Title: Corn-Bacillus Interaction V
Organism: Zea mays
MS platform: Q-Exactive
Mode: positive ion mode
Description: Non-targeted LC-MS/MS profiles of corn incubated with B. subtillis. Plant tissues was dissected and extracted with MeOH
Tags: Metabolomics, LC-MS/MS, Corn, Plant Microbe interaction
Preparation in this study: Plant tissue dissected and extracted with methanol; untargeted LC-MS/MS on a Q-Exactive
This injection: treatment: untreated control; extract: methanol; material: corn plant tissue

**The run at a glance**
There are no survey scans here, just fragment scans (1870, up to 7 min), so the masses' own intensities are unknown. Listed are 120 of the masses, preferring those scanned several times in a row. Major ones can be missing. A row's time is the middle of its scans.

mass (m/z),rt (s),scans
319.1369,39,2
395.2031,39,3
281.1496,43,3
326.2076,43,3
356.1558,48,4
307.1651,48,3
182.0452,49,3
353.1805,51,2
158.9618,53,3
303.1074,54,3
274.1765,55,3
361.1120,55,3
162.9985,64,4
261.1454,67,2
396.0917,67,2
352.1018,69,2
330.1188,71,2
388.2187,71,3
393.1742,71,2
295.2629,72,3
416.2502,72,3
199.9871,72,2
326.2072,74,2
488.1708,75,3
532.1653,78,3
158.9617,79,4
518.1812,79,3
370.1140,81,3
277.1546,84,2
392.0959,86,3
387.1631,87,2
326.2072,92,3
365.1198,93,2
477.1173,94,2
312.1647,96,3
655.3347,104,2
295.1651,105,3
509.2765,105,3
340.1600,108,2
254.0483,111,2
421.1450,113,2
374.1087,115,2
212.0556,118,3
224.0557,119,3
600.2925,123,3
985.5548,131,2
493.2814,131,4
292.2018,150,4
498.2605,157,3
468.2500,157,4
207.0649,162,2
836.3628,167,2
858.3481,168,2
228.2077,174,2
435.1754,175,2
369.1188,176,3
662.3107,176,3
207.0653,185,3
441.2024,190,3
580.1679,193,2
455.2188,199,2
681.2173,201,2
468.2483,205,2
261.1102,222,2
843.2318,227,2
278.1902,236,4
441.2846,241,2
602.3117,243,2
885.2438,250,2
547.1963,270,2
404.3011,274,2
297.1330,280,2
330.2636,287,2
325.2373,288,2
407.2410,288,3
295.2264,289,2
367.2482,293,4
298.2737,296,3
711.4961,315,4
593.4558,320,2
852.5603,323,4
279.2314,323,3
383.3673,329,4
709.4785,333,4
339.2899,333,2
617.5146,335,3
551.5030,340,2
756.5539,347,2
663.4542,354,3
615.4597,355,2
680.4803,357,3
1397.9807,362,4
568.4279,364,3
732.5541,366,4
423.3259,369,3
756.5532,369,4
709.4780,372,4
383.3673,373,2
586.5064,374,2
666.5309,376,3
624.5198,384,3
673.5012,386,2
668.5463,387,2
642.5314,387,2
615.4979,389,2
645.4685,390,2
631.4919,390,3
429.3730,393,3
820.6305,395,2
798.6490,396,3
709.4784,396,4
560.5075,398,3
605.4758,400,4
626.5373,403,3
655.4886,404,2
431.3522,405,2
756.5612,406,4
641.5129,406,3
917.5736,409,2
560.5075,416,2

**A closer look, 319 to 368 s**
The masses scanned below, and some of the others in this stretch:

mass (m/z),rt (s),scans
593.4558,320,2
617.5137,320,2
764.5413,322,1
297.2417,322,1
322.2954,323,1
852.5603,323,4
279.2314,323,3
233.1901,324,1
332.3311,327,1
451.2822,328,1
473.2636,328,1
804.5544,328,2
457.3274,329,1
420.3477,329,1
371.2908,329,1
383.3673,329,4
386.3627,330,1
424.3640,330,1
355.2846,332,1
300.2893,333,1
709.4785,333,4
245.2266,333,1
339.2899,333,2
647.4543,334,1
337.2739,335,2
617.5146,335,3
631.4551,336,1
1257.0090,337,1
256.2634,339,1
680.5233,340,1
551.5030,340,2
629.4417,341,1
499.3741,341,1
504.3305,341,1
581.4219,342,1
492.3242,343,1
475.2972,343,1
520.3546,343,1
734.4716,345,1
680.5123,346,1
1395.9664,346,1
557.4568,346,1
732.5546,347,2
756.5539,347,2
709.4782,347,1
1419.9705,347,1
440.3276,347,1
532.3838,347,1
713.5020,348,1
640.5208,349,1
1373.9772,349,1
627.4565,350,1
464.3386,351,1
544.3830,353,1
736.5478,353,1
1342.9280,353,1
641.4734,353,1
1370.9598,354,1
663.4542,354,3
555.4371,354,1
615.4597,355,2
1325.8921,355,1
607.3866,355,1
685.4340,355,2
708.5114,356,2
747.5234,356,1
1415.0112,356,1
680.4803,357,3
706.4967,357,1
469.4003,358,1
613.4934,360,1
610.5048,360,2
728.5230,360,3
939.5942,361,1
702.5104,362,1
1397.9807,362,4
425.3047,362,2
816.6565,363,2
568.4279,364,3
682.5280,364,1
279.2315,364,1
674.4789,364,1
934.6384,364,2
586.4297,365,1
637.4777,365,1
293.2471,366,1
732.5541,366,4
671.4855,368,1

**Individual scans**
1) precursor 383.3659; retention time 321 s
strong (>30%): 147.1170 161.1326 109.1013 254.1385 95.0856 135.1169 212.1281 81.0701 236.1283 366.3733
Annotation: Small ions: 161.1326 C12H17+, 147.1170 C11H15+, 135.1169 C10H15+, 109.1013 C8H13+, 95.0856 C7H11+, 81.0701 C6H9+.

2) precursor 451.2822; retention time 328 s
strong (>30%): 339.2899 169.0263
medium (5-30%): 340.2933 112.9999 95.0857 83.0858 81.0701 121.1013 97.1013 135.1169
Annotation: Tentatively CCCCCCCCC=CCCCCCCCC(=O)OCC(O)COP(=O)(O)OC or a related isomer (C22H43O7P, [M+H]+). Class: Glycerophospholipids.
Fragment ions: m/z 81.0701 C6H9+; m/z 83.0858 C6H11+; m/z 95.0857 C7H11+; m/z 97.1013 C7H13+; m/z 112.9999 CH6O4P+; m/z 121.1013 C9H13+; m/z 135.1169 C10H15+; m/z 169.0263 C4H10O5P+; m/z 339.2899 C21H39O3+

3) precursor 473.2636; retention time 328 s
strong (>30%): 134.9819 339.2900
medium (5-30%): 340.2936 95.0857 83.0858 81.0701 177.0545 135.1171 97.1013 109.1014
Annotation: Comes out with scan 2, and the two masses fit one molecule, C22H43O7P, as [M+H]+ there and [M+Na]+ here. Tentatively CCCCCCCCC=CCCCCCCCC(=O)OCC(O)COP(=O)(O)OC or a related isomer (C22H43O7P, [M+Na]+).
Chance of each structure for C22H43O7P [M+Na]+: 36% CCCCCCCCC=CCCCCCCCC(=O)OCC(O)COP(=O)(O)OC; 16% CCCCCCCCC=CCCCCCCCC(=O)OC(CO)COP(=O)(O)OC; 48% other
Fragment ions: m/z 81.0701 C6H9+; m/z 83.0858 C6H11+; m/z 95.0857 C7H11+; m/z 97.1013 C7H13+; m/z 109.1014 C8H13+; m/z 134.9819 CH5NaO4P+; m/z 135.1171 C10H15+; m/z 177.0545 C10H9O3+; m/z 339.2900 C21H39O3+

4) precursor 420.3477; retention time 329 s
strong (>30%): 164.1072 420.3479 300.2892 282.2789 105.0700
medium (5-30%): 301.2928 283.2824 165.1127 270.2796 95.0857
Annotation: Likely formula C26H45NO3 ([M+H]+, ion C26H46NO3+).
Fragment ions: m/z 95.0857 C7H11+; m/z 105.0700 C8H9+; m/z 164.1072 C10H14NO+; m/z 270.2796 C17H36NO+; m/z 282.2789 C18H36NO+; m/z 300.2892 C18H38NO2+; m/z 420.3479 C26H46NO3+ (precursor)

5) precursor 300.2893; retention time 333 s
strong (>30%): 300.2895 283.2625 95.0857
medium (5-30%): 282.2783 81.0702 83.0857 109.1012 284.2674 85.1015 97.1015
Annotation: Ion formula C18H38NO2+; adduct and structure open.
Fragment ions: m/z 81.0702 C6H9+; m/z 83.0857 C6H11+; m/z 85.1015 C6H13+; m/z 95.0857 C7H11+; m/z 97.1015 C7H13+; m/z 109.1012 C8H13+; m/z 282.2783 C18H36NO+ (H2O lost); m/z 283.2625 C18H35O2+ (NH3 lost); m/z 300.2895 C18H38NO2+ (precursor)

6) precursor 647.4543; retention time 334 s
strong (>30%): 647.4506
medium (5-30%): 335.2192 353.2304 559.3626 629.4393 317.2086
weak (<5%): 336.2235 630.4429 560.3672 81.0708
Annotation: Ion formula C36H64NaO8+; adduct and structure open.
Fragment ions: m/z 81.0708 C6H9+; m/z 317.2086 C18H30NaO3+; m/z 335.2192 C18H32NaO4+; m/z 559.3626 C31H52NaO7+ (C5H12O lost); m/z 629.4393 C36H62NaO7+ (H2O lost); m/z 647.4506 C36H64NaO8+ (precursor)

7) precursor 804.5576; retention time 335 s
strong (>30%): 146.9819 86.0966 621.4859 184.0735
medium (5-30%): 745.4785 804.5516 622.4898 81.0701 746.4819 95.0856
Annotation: Probably PC 36:4, C44H80NO8P, as [M+Na]+. This scan alone may not settle the call.
Fragment ions: m/z 81.0701 C6H9+; m/z 86.0966 C5H12N+; m/z 95.0856 C7H11+; m/z 146.9819 C2H5NaO4P+; m/z 745.4785 C41H71NaO8P+ (C3H9N lost); m/z 746.4819 C41H72NaO8P+•; m/z 804.5516 C44H80NNaO8P+ (precursor)

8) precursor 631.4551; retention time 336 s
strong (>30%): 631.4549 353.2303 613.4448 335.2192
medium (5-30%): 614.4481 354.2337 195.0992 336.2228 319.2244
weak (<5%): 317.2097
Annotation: Likely formula C36H64O7 ([M+Na]+, ion C36H64NaO7+).
Fragment ions: m/z 195.0992 C9H16NaO3+; m/z 319.2244 C18H32NaO3+; m/z 335.2192 C18H32NaO4+; m/z 613.4448 C36H62NaO6+ (H2O lost); m/z 631.4549 C36H64NaO7+ (precursor)

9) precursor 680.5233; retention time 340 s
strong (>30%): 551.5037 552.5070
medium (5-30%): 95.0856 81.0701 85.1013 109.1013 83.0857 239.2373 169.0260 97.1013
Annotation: Best ion formula, uncertain: C36H75NO8P+.
Fragment ions: m/z 81.0701 C6H9+; m/z 83.0857 C6H11+; m/z 85.1013 C6H13+; m/z 95.0856 C7H11+; m/z 97.1013 C7H13+; m/z 109.1013 C8H13+; m/z 169.0260 C4H10O5P+; m/z 239.2373 C16H31O+; m/z 551.5037 C35H67O4+

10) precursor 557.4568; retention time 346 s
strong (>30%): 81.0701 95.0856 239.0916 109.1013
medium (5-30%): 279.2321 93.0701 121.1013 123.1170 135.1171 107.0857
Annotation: Ion formula C36H61O4+; adduct and structure open.
Fragment ions: m/z 81.0701 C6H9+; m/z 93.0701 C7H9+; m/z 95.0856 C7H11+; m/z 107.0857 C8H11+; m/z 109.1013 C8H13+; m/z 121.1013 C9H13+; m/z 123.1170 C9H15+; m/z 135.1171 C10H15+; m/z 279.2321 C18H31O2+

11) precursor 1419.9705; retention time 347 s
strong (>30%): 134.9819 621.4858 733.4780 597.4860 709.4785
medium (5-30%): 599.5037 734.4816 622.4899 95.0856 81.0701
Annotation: Small ions: 95.0856 C7H11+, 81.0701 C6H9+.

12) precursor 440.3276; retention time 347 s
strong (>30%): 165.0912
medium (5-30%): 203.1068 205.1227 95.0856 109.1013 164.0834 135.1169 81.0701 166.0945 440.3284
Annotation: Candidate ion formulas, none certain: C27H42N3O2+, score 0.54. The first would be C27H41N3O2 as [M+H]+. Under C27H42N3O2+: assigned product ions: 205.1227 C13H17O2+, 203.1068 C13H15O2+, 165.0912 C10H13O2+, 135.1169 C10H15+, 109.1013 C8H13+, 95.0856 C7H11+, 81.0701 C6H9+.

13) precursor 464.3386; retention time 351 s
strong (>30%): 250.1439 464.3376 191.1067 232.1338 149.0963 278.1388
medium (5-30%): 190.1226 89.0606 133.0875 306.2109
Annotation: Best ion formula, uncertain: C27H46NO5+. This scan alone may not settle the call.
Fragment ions: m/z 149.0963 C10H13O+; m/z 190.1226 C12H16NO+; m/z 191.1067 C12H15O2+; m/z 232.1338 C14H18NO2+; m/z 250.1439 C14H20NO3+; m/z 278.1388 C15H20NO4+; m/z 464.3376 C27H46NO5+ (precursor)

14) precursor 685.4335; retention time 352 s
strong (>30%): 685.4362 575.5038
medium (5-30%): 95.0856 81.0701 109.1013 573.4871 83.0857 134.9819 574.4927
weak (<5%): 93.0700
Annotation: Best ion formula, uncertain: C42H63NaO4P+. Another ion of the same compound would help confirm this.
Fragment ions: m/z 81.0701 C6H9+; m/z 83.0857 C6H11+; m/z 93.0700 C7H9+; m/z 95.0856 C7H11+; m/z 109.1013 C8H13+; m/z 134.9819 CH5NaO4P+; m/z 685.4362 C42H63NaO4P+ (precursor)

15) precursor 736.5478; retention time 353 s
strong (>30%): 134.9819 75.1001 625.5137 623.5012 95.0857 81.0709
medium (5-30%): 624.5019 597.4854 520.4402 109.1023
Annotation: Small ions: 109.1023 C8H13+, 95.0857 C7H11+, 81.0709 C6H9+.

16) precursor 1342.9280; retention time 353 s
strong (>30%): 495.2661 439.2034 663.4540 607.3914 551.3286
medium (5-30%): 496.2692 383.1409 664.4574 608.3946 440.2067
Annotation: Best ion formula, uncertain: C84H130NO8P2+. Another ion of the same compound would help confirm this.

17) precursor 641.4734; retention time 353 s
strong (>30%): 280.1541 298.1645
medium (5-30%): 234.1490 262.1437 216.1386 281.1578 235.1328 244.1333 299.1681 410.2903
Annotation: Best ion formula, uncertain: C35H65N2O8+.
Fragment ions: m/z 216.1386 C14H18NO+; m/z 234.1490 C14H20NO2+; m/z 235.1328 C14H19O3+; m/z 244.1333 C15H18NO2+; m/z 262.1437 C15H20NO3+; m/z 280.1541 C15H22NO4+; m/z 298.1645 C15H24NO5+; m/z 410.2903 C23H40NO5+

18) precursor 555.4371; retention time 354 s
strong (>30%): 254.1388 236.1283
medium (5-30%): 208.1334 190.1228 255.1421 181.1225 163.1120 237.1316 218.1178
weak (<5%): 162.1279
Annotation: Best ion formula, uncertain: C31H59N2O6+.
Fragment ions: m/z 162.1279 C11H16N+; m/z 163.1120 C11H15O+; m/z 181.1225 C11H17O2+; m/z 190.1228 C12H16NO+; m/z 208.1334 C12H18NO2+; m/z 218.1178 C13H16NO2+; m/z 236.1283 C13H18NO3+; m/z 254.1388 C13H20NO4+

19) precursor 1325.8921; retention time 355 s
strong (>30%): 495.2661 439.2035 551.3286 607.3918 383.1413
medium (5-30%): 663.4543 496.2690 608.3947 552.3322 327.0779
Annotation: Best ion formula, uncertain: C84H127O8P2+. Another ion of the same compound would help confirm this.

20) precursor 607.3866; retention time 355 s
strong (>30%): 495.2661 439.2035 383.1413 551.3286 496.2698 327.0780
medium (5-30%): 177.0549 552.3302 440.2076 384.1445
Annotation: Likely formula C38H55O4P ([M+H]+, ion C38H56O4P+).
Chance of each structure for C38H55O4P [M+H]+: 20% CC(C)(C)c1ccc(OP(=O)(Oc2ccc(C(C)(C)C)cc2C(C)(C)C)Oc2ccc(C(C)(C)C)cc2C(C)(C)C)cc1 (in silico); 80% other
Fragment ions: m/z 327.0780 C18H16O4P+; m/z 383.1413 C22H24O4P+; m/z 439.2035 C26H32O4P+; m/z 495.2661 C30H40O4P+; m/z 551.3286 C34H48O4P+ (C4H8 lost)

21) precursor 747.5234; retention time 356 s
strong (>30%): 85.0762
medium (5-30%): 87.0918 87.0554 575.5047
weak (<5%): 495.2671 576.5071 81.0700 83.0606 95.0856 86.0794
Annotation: Small ions: 87.0918 C4H11N2+, 87.0554 C3H7N2O+, 85.0762 C4H9N2+.

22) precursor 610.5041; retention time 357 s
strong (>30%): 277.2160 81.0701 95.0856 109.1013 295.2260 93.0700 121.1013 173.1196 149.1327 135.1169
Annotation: Ion formula C36H68NO6+; adduct and structure open.
Fragment ions: m/z 81.0701 C6H9+; m/z 93.0700 C7H9+; m/z 95.0856 C7H11+; m/z 109.1013 C8H13+; m/z 121.1013 C9H13+; m/z 135.1169 C10H15+; m/z 149.1327 C11H17+; m/z 173.1196 C12H15N+•; m/z 277.2160 C18H29O2+; m/z 295.2260 C18H31O3+

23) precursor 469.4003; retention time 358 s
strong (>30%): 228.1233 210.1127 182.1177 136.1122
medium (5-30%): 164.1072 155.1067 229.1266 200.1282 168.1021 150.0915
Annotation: Small ions: 136.1122 C9H14N+. Candidate ion formulas, none certain: C27H53N2O4+, score 0.45.

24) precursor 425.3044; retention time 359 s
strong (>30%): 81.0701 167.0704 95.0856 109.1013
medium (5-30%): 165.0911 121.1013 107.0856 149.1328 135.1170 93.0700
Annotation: Ion formula C28H41O3+; adduct and structure open.
Chance of each structure for C28H40O3 [M+H]+: 26% COC1=CC(=O)C(C)=C(CC=C(C)CCC=C(C)CCC=C(C)CCC=C(C)C)C1=O; 74% other
Fragment ions: m/z 81.0701 C6H9+; m/z 93.0700 C7H9+; m/z 95.0856 C7H11+; m/z 107.0856 C8H11+; m/z 109.1013 C8H13+; m/z 121.1013 C9H13+; m/z 135.1170 C10H15+; m/z 149.1328 C11H17+; m/z 165.0911 C10H13O2+; m/z 167.0704 C9H11O3+

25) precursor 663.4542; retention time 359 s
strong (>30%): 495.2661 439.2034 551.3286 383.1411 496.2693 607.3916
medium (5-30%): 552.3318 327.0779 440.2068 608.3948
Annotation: C42H63O4P, seen as [M+H]+. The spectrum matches Tris(2,4-di-tert-butylphenyl)phosphate, CC(C)(C)c1ccc(OP(=O)(Oc2ccc(C(C)(C)C)cc2C(C)(C)C)Oc2ccc(C(C)(C)C)cc2C(C)(C)C)c(C(C)(C)C)c1 (MSI level 2).
Fragment ions: m/z 327.0779 C18H16O4P+; m/z 383.1411 C22H24O4P+; m/z 439.2034 C26H32O4P+; m/z 495.2661 C30H40O4P+; m/z 551.3286 C34H48O4P+; m/z 607.3916 C38H56O4P+ (C4H8 lost)

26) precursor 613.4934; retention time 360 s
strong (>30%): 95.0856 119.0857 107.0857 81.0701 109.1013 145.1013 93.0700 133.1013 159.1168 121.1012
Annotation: Small ions: 159.1168 C12H15+, 145.1013 C11H13+, 133.1013 C10H13+, 121.1012 C9H13+, 119.0857 C9H11+, 109.1013 C8H13+, 107.0857 C8H11+, 95.0856 C7H11+, 93.0700 C7H9+, 81.0701 C6H9+. Candidate ion formulas, none certain: C38H65N2O4+, score 0.19. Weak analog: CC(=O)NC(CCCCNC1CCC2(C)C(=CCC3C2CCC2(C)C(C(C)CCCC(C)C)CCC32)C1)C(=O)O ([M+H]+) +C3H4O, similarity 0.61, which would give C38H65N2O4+.

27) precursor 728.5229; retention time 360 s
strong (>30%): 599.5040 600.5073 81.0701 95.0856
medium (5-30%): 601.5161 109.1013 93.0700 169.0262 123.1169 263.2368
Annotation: [M+NH4]+ of C40H71O8P; probably CCCCCC=CCC=CCCCCCCCC(=O)OCC(COP(=O)(O)OC)OC(=O)CCCCCCCC=CCC=CCCCCC or a near isomer.
Fragment ions: m/z 81.0701 C6H9+; m/z 93.0700 C7H9+; m/z 95.0856 C7H11+; m/z 109.1013 C8H13+; m/z 123.1169 C9H15+; m/z 169.0262 C4H10O5P+; m/z 263.2368 C18H31O+; m/z 599.5040 C39H67O4+; m/z 601.5161 C39H69O4+

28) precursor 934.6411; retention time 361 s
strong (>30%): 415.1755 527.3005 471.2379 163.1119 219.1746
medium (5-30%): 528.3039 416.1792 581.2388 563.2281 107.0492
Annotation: [M+NH4]+ of C56H84O10, probably CC(C)(C)c1cc(CCC(=O)OCC(CO)(COC(=O)CCc2cc(C(C)(C)C)c(O)c(C(C)(C)C)c2)COC(=O)CCc2cc(C(C)(C)C)c(O)c(C(C)(C)C)c2)cc(C(C)(C)C)c1O.
Chance of each structure for C56H84O10 [M+NH4]+: 75% CC(C)(C)c1cc(CCC(=O)OCC(CO)(COC(=O)CCc2cc(C(C)(C)C)c(O)c(C(C)(C)C)c2)COC(=O)CCc2cc(C(C)(C)C)c(O)c(C(C)(C)C)c2)cc(C(C)(C)C)c1O; 25% other
Fragment ions: m/z 107.0492 C7H7O+ hydroxybenzyl; m/z 163.1119 C11H15O+; m/z 219.1746 C15H23O+; m/z 415.1755 C23H27O7+; m/z 471.2379 C27H35O7+; m/z 527.3005 C31H43O7+; m/z 581.2388 C32H37O10+

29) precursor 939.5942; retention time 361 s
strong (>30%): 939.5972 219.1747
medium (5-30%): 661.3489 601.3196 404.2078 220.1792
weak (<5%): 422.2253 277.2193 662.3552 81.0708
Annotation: Comes out with scan 28, and the two masses fit one molecule, C56H84O10, as [M+NH4]+ there and [M+Na]+ here. Going by this scan only: Tentatively the lipid PI 42:6 (C51H87O13P, [M+H]+). This scan alone may not settle the call.
Fragment ions: m/z 81.0708 C6H9+; m/z 219.1747 C15H23O+; m/z 422.2253 C30H30O2+•; m/z 939.5972 C51H88O13P+ (precursor)

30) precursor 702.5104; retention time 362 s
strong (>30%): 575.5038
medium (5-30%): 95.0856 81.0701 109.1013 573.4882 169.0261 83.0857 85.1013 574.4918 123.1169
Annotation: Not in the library, but it fragments like PE 34:2 offset by -14.0157 = -CH2. Formula C38H72NO8P, [M+H]+. Treat the relationship as a lead only.
Fragment ions: m/z 81.0701 C6H9+; m/z 83.0857 C6H11+; m/z 95.0856 C7H11+; m/z 109.1013 C8H13+; m/z 123.1169 C9H15+; m/z 575.5038 C37H67O4+

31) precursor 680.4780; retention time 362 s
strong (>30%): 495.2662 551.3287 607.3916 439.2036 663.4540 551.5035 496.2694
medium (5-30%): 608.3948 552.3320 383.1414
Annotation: Elutes with scan 25, and together they fit one molecule, C42H63O4P, as [M+H]+ there and [M+NH4]+ here. That would make the ion C42H67NO4P+.
Fragment ions: m/z 383.1414 C22H24O4P+; m/z 439.2036 C26H32O4P+; m/z 495.2662 C30H40O4P+; m/z 551.3287 C34H48O4P+; m/z 551.5035 C38H65NO+•; m/z 607.3916 C38H56O4P+ (C4H11N lost); m/z 663.4540 C42H64O4P+ (NH3 lost)

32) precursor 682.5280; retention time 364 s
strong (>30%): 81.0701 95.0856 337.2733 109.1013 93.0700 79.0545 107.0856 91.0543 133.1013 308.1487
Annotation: Small ions: 133.1013 C10H13+, 109.1013 C8H13+, 107.0856 C8H11+, 95.0856 C7H11+, 93.0700 C7H9+, 91.0543 C7H7+, 81.0701 C6H9+, 79.0545 C6H7+. Candidate ion formulas, none certain: C39H72NO8+, score 0.33.

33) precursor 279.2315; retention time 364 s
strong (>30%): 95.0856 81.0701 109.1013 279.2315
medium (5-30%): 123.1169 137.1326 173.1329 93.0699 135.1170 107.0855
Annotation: Probably FA 18:3, C18H30O2, as [M+H]+.
Fragment ions: m/z 81.0701 C6H9+; m/z 93.0699 C7H9+; m/z 95.0856 C7H11+; m/z 107.0855 C8H11+; m/z 109.1013 C8H13+; m/z 123.1169 C9H15+; m/z 135.1170 C10H15+; m/z 137.1326 C10H17+; m/z 279.2315 C18H31O2+ (precursor)

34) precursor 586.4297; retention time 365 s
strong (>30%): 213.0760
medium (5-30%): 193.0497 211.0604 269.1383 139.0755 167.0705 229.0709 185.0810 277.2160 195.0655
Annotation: Best ion formula, uncertain: C32H60NO8+.
Fragment ions: m/z 139.0755 C8H11O2+; m/z 167.0705 C9H11O3+; m/z 185.0810 C9H13O4+; m/z 193.0497 C10H9O4+; m/z 195.0655 C10H11O4+; m/z 211.0604 C10H11O5+; m/z 213.0760 C10H13O5+; m/z 229.0709 C10H13O6+; m/z 269.1383 C14H21O5+; m/z 277.2160 C18H29O2+

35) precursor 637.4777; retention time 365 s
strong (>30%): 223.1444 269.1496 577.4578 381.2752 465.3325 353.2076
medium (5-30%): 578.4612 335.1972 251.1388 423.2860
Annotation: Precursor loses C2H4O2 to 577.4578.

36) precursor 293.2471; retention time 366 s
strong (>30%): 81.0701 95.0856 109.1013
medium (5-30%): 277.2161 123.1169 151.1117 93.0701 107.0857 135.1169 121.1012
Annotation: Tentatively the lipid FA 18:3 methyl ester (C19H32O2, [M+H]+).
Fragment ions: m/z 81.0701 C6H9+; m/z 93.0701 C7H9+; m/z 95.0856 C7H11+; m/z 107.0857 C8H11+; m/z 109.1013 C8H13+; m/z 121.1012 C9H13+; m/z 123.1169 C9H15+; m/z 135.1169 C10H15+; m/z 151.1117 C10H15O+; m/z 277.2161 C18H29O2+ (CH4 lost)

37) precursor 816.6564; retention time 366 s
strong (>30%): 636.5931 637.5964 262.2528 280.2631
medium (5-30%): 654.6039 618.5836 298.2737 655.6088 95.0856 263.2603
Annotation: Likely formula C46H89NO10 ([M+H]+, ion C46H90NO10+).
Fragment ions: m/z 95.0856 C7H11+; m/z 262.2528 C18H32N+; m/z 280.2631 C18H34NO+; m/z 298.2737 C18H36NO2+; m/z 618.5836 C40H76NO3+; m/z 636.5931 C40H78NO4+; m/z 637.5964 C44H77O2+; m/z 654.6039 C40H80NO5+

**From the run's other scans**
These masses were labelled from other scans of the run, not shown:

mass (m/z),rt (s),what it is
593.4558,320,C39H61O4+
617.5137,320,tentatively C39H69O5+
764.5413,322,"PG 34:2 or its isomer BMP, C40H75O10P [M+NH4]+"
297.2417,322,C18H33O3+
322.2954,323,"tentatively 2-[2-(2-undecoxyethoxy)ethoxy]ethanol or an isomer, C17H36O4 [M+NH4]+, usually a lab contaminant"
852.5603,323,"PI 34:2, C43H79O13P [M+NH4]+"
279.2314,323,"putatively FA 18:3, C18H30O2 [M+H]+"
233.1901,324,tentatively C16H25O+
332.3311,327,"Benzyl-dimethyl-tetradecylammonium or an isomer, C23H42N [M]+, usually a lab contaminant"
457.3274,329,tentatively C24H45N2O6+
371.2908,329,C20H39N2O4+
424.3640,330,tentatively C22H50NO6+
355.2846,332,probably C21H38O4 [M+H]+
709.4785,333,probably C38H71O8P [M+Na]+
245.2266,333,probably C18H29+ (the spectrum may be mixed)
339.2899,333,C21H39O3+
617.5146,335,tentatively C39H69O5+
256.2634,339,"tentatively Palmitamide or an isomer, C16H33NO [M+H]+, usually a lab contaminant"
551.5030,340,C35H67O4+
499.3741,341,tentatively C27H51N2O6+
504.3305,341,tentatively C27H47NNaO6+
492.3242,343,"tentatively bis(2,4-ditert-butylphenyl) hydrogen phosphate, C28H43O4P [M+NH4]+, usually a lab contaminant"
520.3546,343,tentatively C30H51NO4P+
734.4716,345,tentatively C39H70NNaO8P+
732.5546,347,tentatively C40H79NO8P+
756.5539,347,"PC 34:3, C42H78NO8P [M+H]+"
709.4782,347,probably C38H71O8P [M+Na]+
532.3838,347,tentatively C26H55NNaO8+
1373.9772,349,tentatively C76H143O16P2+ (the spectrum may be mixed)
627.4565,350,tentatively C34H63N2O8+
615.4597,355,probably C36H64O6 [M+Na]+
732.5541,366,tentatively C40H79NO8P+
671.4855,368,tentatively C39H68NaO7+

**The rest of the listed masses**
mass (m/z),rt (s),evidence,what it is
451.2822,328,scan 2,"tentatively CCCCCCCCC=CCCCCCCCC(=O)OCC(O)COP(=O)(O)OC or an isomer, C22H43O7P [M+H]+"
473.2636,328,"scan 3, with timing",probably [M+Na]+ of the molecule that gives 451.2822 (tentatively CCCCCCCCC=CCCCCCCCC(=O)OCC(O)COP(=O)(O)OC or an isomer)
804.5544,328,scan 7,"likely PC 36:4, C44H80NO8P [M+Na]+"
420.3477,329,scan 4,probably C26H45NO3 [M+H]+
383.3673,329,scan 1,no label
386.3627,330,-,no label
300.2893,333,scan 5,C18H38NO2+
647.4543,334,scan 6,C36H64NaO8+
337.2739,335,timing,probably [M+H-H2O]+ of the molecule that gives 355.2846 (C21H38O4)
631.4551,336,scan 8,probably C36H64O7 [M+Na]+
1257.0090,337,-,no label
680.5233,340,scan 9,tentatively C36H75NO8P+
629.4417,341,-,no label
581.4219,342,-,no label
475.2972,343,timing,"probably [M+H]+ of the molecule that gives 492.3242 (C28H43O4P), usually a lab contaminant"
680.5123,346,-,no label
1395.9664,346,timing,probably [2M+Na]+ of the molecule that gives 709.4782 (C38H71O8P)
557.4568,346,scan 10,C36H61O4+
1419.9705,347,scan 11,no label
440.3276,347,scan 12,no label
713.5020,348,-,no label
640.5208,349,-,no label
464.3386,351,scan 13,tentatively C27H46NO5+
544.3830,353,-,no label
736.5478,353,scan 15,no label
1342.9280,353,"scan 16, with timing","probably [2M+NH4]+ of the molecule that gives 663.4542 (putatively Tris(2,4-di-tert-butylphenyl)phosphate), usually a lab contaminant"
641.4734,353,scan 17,tentatively C35H65N2O8+
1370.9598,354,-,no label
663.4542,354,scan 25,"putatively Tris(2,4-di-tert-butylphenyl)phosphate, C42H63O4P [M+H]+, usually a lab contaminant"
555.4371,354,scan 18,tentatively C31H59N2O6+
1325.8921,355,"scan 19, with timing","probably [2M+H]+ of the molecule that gives 663.4542 (putatively Tris(2,4-di-tert-butylphenyl)phosphate), usually a lab contaminant"
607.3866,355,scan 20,probably C38H55O4P [M+H]+
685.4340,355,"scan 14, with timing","probably [M+Na]+ of the molecule that gives 663.4542 (putatively Tris(2,4-di-tert-butylphenyl)phosphate), usually a lab contaminant"
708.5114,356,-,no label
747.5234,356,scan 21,no label
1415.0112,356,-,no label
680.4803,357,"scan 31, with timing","probably [M+NH4]+ of the molecule that gives 663.4542 (putatively Tris(2,4-di-tert-butylphenyl)phosphate), usually a lab contaminant"
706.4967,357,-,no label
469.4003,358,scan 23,no label
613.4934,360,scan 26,no label
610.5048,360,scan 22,C36H68NO6+
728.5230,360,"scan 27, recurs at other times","likely CCCCCC=CCC=CCCCCCCCC(=O)OCC(COP(=O)(O)OC)OC(=O)CCCCCCCC=CCC=CCCCCC or an isomer, C40H71O8P [M+NH4]+ (perhaps background, or a peak's tail)"
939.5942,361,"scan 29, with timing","tentatively PI 42:6, C51H87O13P [M+H]+, though it may just be [M+Na]+ of the molecule that gives 934.6384 (C56H84O10), usually a lab contaminant"
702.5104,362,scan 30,probably C38H72NO8P [M+H]+
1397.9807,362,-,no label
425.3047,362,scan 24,C28H41O3+
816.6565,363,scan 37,probably C46H89NO10 [M+H]+
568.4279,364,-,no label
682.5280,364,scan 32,no label
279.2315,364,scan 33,"likely FA 18:3, C18H30O2 [M+H]+"
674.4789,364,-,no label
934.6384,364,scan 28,"likely CC(C)(C)c1cc(CCC(=O)OCC(CO)(COC(=O)CCc2cc(C(C)(C)C)c(O)c(C(C)(C)C)c2)COC(=O)CCc2cc(C(C)(C)C)c(O)c(C(C)(C)C)c2)cc(C(C)(C)C)c1O, C56H84O10 [M+NH4]+, usually a lab contaminant"
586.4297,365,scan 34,tentatively C32H60NO8+
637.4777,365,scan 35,no label
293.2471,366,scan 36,"tentatively FA 18:3 methyl ester, C19H32O2 [M+H]+"

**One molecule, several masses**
- At 328 s, 2 masses probably come from one molecule, tentatively CCCCCCCCC=CCCCCCCCC(=O)OCC(O)COP(=O)(O)OC or an isomer (C22H43O7P): 451.2822 [M+H]+ and 473.2636 [M+Na]+.
- At 332 s, 2 masses probably come from one molecule, C21H38O4: 355.2846 [M+H]+ and 337.2739 [M+H-H2O]+.
- At 343 s, 2 masses probably come from one molecule, tentatively bis(2,4-ditert-butylphenyl) hydrogen phosphate (C28H43O4P), usually a lab contaminant: 492.3242 [M+NH4]+ and 475.2972 [M+H]+.
- At 347 s, 2 masses probably come from one molecule, C38H71O8P: 709.4782 [M+Na]+ and 1395.9664 [2M+Na]+.
- At 354 s, 5 masses probably come from one molecule, putatively Tris(2,4-di-tert-butylphenyl)phosphate (C42H63O4P), usually a lab contaminant: 663.4542 [M+H]+, 685.4340 [M+Na]+, 680.4803 [M+NH4]+, 1325.8921 [2M+H]+ and 1342.9280 [2M+NH4]+.